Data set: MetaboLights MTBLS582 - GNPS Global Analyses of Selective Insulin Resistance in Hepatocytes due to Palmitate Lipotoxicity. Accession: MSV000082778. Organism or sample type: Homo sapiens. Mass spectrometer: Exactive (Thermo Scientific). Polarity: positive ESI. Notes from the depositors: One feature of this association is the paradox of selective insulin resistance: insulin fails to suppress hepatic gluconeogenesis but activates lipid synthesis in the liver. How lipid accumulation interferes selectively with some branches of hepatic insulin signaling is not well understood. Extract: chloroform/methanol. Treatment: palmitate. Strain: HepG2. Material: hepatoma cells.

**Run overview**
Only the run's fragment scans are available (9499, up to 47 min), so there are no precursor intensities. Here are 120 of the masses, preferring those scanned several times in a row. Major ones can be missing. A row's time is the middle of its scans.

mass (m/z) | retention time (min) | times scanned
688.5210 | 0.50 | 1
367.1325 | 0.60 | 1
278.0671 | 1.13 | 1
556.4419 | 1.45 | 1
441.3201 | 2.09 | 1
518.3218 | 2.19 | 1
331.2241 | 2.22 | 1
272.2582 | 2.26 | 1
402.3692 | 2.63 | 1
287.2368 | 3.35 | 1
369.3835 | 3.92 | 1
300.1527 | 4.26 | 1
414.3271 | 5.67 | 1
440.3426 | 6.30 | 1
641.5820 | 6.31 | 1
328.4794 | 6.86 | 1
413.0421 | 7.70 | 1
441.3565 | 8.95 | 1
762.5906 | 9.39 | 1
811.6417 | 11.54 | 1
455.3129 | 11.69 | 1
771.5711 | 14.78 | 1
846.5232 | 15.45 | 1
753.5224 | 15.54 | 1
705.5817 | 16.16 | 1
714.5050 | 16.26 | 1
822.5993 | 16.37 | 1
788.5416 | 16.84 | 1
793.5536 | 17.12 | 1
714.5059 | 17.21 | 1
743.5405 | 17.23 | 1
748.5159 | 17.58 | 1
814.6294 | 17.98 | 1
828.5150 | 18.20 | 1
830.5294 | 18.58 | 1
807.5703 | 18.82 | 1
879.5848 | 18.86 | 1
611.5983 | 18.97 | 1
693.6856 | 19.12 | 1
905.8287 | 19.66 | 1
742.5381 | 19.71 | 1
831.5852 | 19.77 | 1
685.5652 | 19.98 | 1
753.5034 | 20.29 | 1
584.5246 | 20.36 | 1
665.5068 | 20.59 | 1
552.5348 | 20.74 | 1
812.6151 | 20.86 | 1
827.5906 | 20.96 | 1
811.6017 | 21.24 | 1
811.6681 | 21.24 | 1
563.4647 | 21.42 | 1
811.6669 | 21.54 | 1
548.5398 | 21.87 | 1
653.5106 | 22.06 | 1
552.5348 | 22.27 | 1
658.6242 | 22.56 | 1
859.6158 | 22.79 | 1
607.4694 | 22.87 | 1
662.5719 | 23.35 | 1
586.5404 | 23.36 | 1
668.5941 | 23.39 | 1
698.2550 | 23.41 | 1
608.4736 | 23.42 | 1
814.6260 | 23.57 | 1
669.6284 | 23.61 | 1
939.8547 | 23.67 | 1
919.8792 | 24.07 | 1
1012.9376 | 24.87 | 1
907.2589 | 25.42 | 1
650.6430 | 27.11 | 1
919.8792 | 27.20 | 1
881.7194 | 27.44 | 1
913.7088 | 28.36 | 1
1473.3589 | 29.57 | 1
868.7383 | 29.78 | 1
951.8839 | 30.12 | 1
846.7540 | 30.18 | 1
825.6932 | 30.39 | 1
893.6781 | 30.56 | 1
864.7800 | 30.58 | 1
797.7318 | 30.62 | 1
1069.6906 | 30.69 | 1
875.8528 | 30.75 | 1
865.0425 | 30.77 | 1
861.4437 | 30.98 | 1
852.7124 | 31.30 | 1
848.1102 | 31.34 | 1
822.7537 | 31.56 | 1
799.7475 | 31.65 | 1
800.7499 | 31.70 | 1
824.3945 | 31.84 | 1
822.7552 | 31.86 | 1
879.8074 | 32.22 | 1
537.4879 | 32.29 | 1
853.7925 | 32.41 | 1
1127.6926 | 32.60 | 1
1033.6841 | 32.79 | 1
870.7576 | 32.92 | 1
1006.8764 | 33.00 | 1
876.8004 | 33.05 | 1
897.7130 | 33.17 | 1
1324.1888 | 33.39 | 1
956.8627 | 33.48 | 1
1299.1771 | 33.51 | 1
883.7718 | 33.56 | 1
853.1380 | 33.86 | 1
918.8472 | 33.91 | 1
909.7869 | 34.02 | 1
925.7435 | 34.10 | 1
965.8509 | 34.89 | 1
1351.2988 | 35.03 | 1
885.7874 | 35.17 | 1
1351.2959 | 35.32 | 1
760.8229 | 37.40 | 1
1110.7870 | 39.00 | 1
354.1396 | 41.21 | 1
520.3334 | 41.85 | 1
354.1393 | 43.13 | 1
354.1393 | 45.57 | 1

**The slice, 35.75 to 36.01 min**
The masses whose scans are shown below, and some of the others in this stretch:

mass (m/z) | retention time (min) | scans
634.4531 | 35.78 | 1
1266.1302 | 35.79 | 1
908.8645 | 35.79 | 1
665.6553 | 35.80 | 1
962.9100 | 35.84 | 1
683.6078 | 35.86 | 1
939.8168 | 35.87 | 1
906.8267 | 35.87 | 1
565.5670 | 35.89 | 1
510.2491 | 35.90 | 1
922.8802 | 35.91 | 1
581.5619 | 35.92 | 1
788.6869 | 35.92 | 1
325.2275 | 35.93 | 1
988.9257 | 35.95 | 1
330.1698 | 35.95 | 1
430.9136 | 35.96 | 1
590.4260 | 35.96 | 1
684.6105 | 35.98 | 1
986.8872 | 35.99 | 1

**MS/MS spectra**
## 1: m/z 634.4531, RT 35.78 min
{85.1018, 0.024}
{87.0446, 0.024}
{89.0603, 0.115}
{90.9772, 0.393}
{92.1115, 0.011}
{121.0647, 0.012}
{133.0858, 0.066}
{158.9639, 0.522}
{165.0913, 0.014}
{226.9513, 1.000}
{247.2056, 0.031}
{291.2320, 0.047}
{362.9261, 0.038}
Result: Ion formula C33H64NO10+; adduct and structure open. Some main peaks are unassigned, so the spectrum may be mixed.

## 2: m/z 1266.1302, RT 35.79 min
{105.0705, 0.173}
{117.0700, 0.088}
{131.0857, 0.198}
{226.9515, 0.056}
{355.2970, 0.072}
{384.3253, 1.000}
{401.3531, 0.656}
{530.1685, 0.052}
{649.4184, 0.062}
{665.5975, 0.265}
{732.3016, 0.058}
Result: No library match. Formula: undetermined. By mass alone: 131.0857 C10H11+, 117.0700 C9H9+, 105.0705 C8H9+.

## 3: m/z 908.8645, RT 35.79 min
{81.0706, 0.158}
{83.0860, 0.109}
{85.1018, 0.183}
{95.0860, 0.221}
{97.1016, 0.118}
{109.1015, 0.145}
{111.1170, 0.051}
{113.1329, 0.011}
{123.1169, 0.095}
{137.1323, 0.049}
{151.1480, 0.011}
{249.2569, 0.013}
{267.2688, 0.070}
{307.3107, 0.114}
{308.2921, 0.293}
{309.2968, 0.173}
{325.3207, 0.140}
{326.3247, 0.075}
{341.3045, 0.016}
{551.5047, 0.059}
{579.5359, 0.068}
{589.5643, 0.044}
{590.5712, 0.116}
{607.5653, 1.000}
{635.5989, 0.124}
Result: Level 3: TG 54:0 | C57H110O6 | [M+NH4]+.
Peak assignments:
  m/z 635.5989 C41H79O4+
  m/z 579.5359 C37H71O4+
  m/z 551.5047 C35H67O4+
  m/z 267.2688 C18H35O+
  m/z 137.1323 C10H17+
  m/z 123.1169 C9H15+
  m/z 111.1170 C8H15+
  m/z 109.1015 C8H13+
  m/z 97.1016 C7H13+
  m/z 95.0860 C7H11+
  m/z 85.1018 C6H13+
  m/z 83.0860 C6H11+
  m/z 81.0706 C6H9+

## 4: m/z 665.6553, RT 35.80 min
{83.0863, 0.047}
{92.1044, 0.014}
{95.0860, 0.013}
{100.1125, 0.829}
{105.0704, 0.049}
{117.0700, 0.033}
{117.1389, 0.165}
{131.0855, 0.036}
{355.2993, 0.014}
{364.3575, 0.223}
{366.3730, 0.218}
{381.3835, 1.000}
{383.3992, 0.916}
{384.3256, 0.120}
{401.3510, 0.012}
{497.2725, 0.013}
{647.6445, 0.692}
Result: Likely formula C42H84N2O3 ([M+H]+, ion C42H85N2O3+).

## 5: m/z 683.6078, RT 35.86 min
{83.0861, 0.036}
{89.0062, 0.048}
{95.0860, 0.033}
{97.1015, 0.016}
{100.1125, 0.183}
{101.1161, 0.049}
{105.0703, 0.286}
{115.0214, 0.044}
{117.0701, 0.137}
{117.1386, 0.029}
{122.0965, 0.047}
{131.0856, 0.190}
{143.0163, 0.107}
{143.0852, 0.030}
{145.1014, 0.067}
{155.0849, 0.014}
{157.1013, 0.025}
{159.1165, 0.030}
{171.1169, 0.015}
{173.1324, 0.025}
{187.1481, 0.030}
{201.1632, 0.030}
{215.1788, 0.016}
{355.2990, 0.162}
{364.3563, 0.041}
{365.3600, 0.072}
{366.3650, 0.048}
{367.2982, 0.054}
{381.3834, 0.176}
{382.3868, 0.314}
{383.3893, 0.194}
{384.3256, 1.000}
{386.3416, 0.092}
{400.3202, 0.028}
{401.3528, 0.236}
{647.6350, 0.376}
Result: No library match. Formula: undetermined. Mass differences fit HCl to 647.6350. By mass alone: 145.1014 C11H13+, 131.0856 C10H11+, 117.0701 C9H9+, 105.0703 C8H9+, 100.1125 C6H14N+.

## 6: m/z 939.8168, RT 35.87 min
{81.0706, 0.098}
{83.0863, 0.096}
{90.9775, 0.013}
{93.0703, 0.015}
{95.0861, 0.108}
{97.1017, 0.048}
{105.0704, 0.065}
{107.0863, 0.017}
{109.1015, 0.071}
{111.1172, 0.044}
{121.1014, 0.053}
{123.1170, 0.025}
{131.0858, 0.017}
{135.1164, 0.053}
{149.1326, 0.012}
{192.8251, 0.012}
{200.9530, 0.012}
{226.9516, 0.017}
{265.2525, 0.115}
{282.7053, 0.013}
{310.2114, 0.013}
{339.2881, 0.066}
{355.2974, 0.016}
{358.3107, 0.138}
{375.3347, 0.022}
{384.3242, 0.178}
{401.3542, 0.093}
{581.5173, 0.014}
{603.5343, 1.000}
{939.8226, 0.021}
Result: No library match. Formula: undetermined. By mass alone: 121.1014 C9H13+, 109.1015 C8H13+, 105.0704 C8H9+, 95.0861 C7H11+, 83.0863 C6H11+, 81.0706 C6H9+.

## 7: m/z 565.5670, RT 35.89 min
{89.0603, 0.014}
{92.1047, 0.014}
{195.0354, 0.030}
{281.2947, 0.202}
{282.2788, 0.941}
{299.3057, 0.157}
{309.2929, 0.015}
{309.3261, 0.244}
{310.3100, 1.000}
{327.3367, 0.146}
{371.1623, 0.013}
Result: Ion formula C36H73N2O2+; adduct and structure open.

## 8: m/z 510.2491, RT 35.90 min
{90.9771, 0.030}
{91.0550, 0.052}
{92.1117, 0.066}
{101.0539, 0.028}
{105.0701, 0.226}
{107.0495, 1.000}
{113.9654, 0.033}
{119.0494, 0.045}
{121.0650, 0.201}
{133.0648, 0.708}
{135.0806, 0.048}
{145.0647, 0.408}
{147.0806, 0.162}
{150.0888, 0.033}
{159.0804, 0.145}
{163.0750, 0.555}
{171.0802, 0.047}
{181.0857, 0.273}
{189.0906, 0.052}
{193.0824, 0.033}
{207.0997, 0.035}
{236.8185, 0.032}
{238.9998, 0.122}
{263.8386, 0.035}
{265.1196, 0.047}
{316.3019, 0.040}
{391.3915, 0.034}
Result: Ion formula probably C29H36NO7+.
Peak assignments:
  m/z 181.0857 C10H13O3+
  m/z 171.0802 C12H11O+
  m/z 163.0750 C10H11O2+
  m/z 159.0804 C11H11O+
  m/z 147.0806 C10H11O+
  m/z 145.0647 C10H9O+
  m/z 135.0806 C9H11O+
  m/z 133.0648 C9H9O+
  m/z 121.0650 C8H9O+
  m/z 119.0494 C8H7O+
  m/z 107.0495 C7H7O+
  m/z 105.0701 C8H9+
  m/z 91.0550 C7H7+

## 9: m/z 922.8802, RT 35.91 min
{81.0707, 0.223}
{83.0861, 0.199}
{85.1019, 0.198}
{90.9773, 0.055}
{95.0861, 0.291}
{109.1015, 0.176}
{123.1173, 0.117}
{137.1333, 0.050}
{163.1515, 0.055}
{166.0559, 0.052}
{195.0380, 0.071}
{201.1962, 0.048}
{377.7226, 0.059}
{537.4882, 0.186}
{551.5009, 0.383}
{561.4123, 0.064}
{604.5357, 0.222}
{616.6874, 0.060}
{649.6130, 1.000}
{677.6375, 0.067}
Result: Ion formula C58H116NO6+; adduct and structure open.

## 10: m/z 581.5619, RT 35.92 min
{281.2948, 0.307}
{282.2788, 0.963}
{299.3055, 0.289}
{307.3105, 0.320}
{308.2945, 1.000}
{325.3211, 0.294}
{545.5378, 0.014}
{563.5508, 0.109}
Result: Likely formula C36H72N2O3 ([M+H]+, ion C36H73N2O3+).

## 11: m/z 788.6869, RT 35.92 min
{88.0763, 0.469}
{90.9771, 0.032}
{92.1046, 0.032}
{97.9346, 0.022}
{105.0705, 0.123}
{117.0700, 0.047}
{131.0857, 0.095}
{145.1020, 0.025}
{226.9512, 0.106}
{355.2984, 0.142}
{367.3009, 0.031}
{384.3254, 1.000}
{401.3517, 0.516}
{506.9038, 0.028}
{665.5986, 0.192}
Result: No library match. Formula: undetermined. By mass alone: 131.0857 C10H11+, 105.0705 C8H9+, 88.0763 C4H10NO+.

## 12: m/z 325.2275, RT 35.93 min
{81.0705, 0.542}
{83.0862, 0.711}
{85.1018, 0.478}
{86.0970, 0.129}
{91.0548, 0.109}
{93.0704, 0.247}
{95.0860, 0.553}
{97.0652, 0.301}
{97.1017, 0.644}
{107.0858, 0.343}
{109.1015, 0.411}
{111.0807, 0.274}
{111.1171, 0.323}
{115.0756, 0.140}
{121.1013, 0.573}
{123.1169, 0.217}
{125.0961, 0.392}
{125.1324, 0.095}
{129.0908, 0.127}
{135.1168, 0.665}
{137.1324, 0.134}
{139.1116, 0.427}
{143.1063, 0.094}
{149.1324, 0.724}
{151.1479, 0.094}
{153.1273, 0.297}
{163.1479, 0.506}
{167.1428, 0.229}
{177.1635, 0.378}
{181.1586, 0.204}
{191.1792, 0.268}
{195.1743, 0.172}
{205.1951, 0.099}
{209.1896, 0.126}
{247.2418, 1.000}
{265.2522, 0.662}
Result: Ion formula C21H29N2O+; adduct and structure open.
Peak assignments:
  m/z 205.1951 C15H25+
  m/z 195.1743 C13H23O+
  m/z 191.1792 C14H23+
  m/z 181.1586 C12H21O+
  m/z 177.1635 C13H21+
  m/z 167.1428 C11H19O+
  m/z 163.1479 C12H19+
  m/z 153.1273 C10H17O+
  m/z 151.1479 C11H19+
  m/z 149.1324 C11H17+
  m/z 139.1116 C9H15O+
  m/z 137.1324 C10H17+
  m/z 135.1168 C10H15+
  m/z 125.1324 C9H17+
  m/z 125.0961 C8H13O+
  m/z 123.1169 C9H15+
  m/z 121.1013 C9H13+
  m/z 111.1171 C8H15+
  m/z 111.0807 C7H11O+
  m/z 109.1015 C8H13+
  m/z 107.0858 C8H11+
  m/z 97.1017 C7H13+
  m/z 97.0652 C6H9O+
  m/z 95.0860 C7H11+
  m/z 93.0704 C7H9+
  m/z 91.0548 C7H7+
  m/z 86.0970 C5H12N+
  m/z 85.1018 C6H13+
  m/z 83.0862 C6H11+
  m/z 81.0705 C6H9+

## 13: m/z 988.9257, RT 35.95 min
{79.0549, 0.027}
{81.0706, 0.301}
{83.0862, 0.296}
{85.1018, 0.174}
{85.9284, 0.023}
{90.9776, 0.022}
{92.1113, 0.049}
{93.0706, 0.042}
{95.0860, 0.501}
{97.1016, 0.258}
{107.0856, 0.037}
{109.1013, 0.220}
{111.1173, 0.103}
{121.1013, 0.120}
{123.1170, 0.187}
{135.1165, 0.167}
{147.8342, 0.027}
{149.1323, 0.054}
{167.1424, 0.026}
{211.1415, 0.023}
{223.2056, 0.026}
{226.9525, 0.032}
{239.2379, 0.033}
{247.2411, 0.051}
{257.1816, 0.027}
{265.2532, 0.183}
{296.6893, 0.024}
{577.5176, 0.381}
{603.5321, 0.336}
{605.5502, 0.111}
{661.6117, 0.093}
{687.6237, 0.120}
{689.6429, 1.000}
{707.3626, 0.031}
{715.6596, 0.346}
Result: Level 3: TG 60:2 | C63H118O6 | [M+NH4]+.
Peak assignments:
  m/z 265.2532 C18H33O+
  m/z 149.1323 C11H17+
  m/z 135.1165 C10H15+
  m/z 123.1170 C9H15+
  m/z 121.1013 C9H13+
  m/z 111.1173 C8H15+
  m/z 109.1013 C8H13+
  m/z 97.1016 C7H13+
  m/z 95.0860 C7H11+
  m/z 93.0706 C7H9+
  m/z 85.1018 C6H13+
  m/z 83.0862 C6H11+
  m/z 81.0706 C6H9+

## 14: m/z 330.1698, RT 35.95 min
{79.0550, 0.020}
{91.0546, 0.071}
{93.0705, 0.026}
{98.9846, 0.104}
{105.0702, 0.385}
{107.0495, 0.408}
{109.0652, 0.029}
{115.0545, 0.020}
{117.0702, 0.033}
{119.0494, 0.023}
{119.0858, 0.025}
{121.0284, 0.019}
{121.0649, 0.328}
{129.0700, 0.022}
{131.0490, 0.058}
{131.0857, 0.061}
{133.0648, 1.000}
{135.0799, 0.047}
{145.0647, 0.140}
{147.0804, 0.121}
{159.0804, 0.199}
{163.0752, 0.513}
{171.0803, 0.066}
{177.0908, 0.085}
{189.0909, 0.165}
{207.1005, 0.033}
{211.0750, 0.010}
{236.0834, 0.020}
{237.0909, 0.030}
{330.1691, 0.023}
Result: Tentatively c1cc(OCC2CO2)ccc1Cc1ccc(OCC2CO2)cc1 or a related isomer (C19H20O4, [M+NH4]+).
Possible structures for C19H20O4 [M+NH4]+ (probability):
  c1cc(OCC2CO2)ccc1Cc1ccc(OCC2CO2)cc1 0.18
  c1ccc(OCC2CO2)c(Cc2ccccc2OCC2CO2)c1 0.12
  c1ccc(OCC2CO2)c(Cc2ccc(OCC3CO3)cc2)c1 0.07
  none of these 0.63
Peak assignments:
  m/z 330.1691 C19H24NO4+ precursor
  m/z 189.0909 C12H13O2+
  m/z 177.0908 C11H13O2+
  m/z 171.0803 C12H11O+
  m/z 163.0752 C10H11O2+
  m/z 159.0804 C11H11O+
  m/z 147.0804 C10H11O+
  m/z 145.0647 C10H9O+
  m/z 133.0648 C9H9O+
  m/z 131.0857 C10H11+
  m/z 131.0490 C9H7O+
  m/z 121.0649 C8H9O+
  m/z 107.0495 C7H7O+
  m/z 105.0702 C8H9+
  m/z 91.0546 C7H7+

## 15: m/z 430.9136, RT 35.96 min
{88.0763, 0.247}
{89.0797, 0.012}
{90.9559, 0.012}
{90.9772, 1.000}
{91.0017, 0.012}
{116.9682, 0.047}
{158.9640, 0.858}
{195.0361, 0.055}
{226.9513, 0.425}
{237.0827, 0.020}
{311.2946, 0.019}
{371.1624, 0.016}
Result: Reads as salt cluster ion.

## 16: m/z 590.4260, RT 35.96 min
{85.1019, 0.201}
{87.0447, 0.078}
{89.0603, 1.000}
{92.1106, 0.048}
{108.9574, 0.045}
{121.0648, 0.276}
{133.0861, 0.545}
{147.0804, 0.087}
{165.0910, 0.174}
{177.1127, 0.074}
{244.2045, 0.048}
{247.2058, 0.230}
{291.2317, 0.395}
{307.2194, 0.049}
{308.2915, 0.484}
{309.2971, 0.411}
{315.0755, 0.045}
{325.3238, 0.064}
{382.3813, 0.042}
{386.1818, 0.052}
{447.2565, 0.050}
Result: Likely formula C31H56O9 ([M+NH4]+, ion C31H60NO9+).
Possible structures for C31H56O9 [M+NH4]+ (probability):
  CCCCCCCCCc1ccc(OCCOCCOCCOCCOCCOCCOCCOCCO)cc1 0.52
  none of these 0.48
Peak assignments:
  m/z 247.2058 C17H27O+
  m/z 165.0910 C10H13O2+
  m/z 147.0804 C10H11O+
  m/z 121.0648 C8H9O+
  m/z 87.0447 C4H7O2+
  m/z 85.1019 C6H13+

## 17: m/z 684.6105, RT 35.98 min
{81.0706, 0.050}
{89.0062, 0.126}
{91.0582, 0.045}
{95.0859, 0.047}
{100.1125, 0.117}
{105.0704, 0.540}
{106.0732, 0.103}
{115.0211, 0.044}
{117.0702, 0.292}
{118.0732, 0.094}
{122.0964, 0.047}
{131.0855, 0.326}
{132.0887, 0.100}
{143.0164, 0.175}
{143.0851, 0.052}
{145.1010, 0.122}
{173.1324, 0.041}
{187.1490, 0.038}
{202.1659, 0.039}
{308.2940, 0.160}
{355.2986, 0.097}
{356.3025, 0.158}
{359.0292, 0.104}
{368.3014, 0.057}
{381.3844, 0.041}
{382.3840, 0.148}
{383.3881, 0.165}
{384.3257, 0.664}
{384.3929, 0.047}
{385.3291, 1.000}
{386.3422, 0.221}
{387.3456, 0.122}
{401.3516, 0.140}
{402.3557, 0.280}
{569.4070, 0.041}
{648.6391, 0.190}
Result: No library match. Formula: undetermined. By mass alone: 131.0855 C10H11+, 117.0702 C9H9+, 105.0704 C8H9+, 100.1125 C6H14N+, 81.0706 C6H9+.

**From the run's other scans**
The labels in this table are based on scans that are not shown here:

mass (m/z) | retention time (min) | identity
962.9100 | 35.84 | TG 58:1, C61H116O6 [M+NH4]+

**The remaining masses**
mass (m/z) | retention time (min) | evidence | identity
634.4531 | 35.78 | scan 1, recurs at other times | probably C33H64NO10+ (the spectrum may be mixed) (perhaps background, or a peak's tail)
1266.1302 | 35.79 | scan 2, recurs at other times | not assigned (perhaps background, or a peak's tail)
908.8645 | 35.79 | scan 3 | TG 54:0, C57H110O6 [M+NH4]+
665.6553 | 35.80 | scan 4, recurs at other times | probably C42H84N2O3 [M+H]+ (perhaps background, or a peak's tail)
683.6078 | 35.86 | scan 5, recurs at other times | not assigned (perhaps background, or a peak's tail)
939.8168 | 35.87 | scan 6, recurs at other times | not assigned (perhaps background, or a peak's tail)
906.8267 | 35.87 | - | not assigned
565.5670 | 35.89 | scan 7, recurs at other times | probably C36H73N2O2+ (perhaps background, or a peak's tail)
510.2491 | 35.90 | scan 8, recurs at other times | tentatively C29H36NO7+ (perhaps background, or a peak's tail)
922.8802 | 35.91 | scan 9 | probably C58H116NO6+
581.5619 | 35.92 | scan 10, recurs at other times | probably C36H72N2O3 [M+H]+ (perhaps background, or a peak's tail)
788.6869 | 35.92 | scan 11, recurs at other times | not assigned (perhaps background, or a peak's tail)
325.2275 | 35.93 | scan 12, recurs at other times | C21H29N2O+ (perhaps background, or a peak's tail)
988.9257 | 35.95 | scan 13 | TG 60:2, C63H118O6 [M+NH4]+
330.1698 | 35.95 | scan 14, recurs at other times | tentatively c1cc(OCC2CO2)ccc1Cc1ccc(OCC2CO2)cc1 or an isomer, C19H20O4 [M+NH4]+, usually a lab contaminant (perhaps background, or a peak's tail)
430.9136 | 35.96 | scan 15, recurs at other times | probably a salt cluster ion (perhaps background, or a peak's tail)
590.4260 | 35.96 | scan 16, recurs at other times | probably C31H56O9 [M+NH4]+ (perhaps background, or a peak's tail)
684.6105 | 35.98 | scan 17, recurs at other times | not assigned (perhaps background, or a peak's tail)
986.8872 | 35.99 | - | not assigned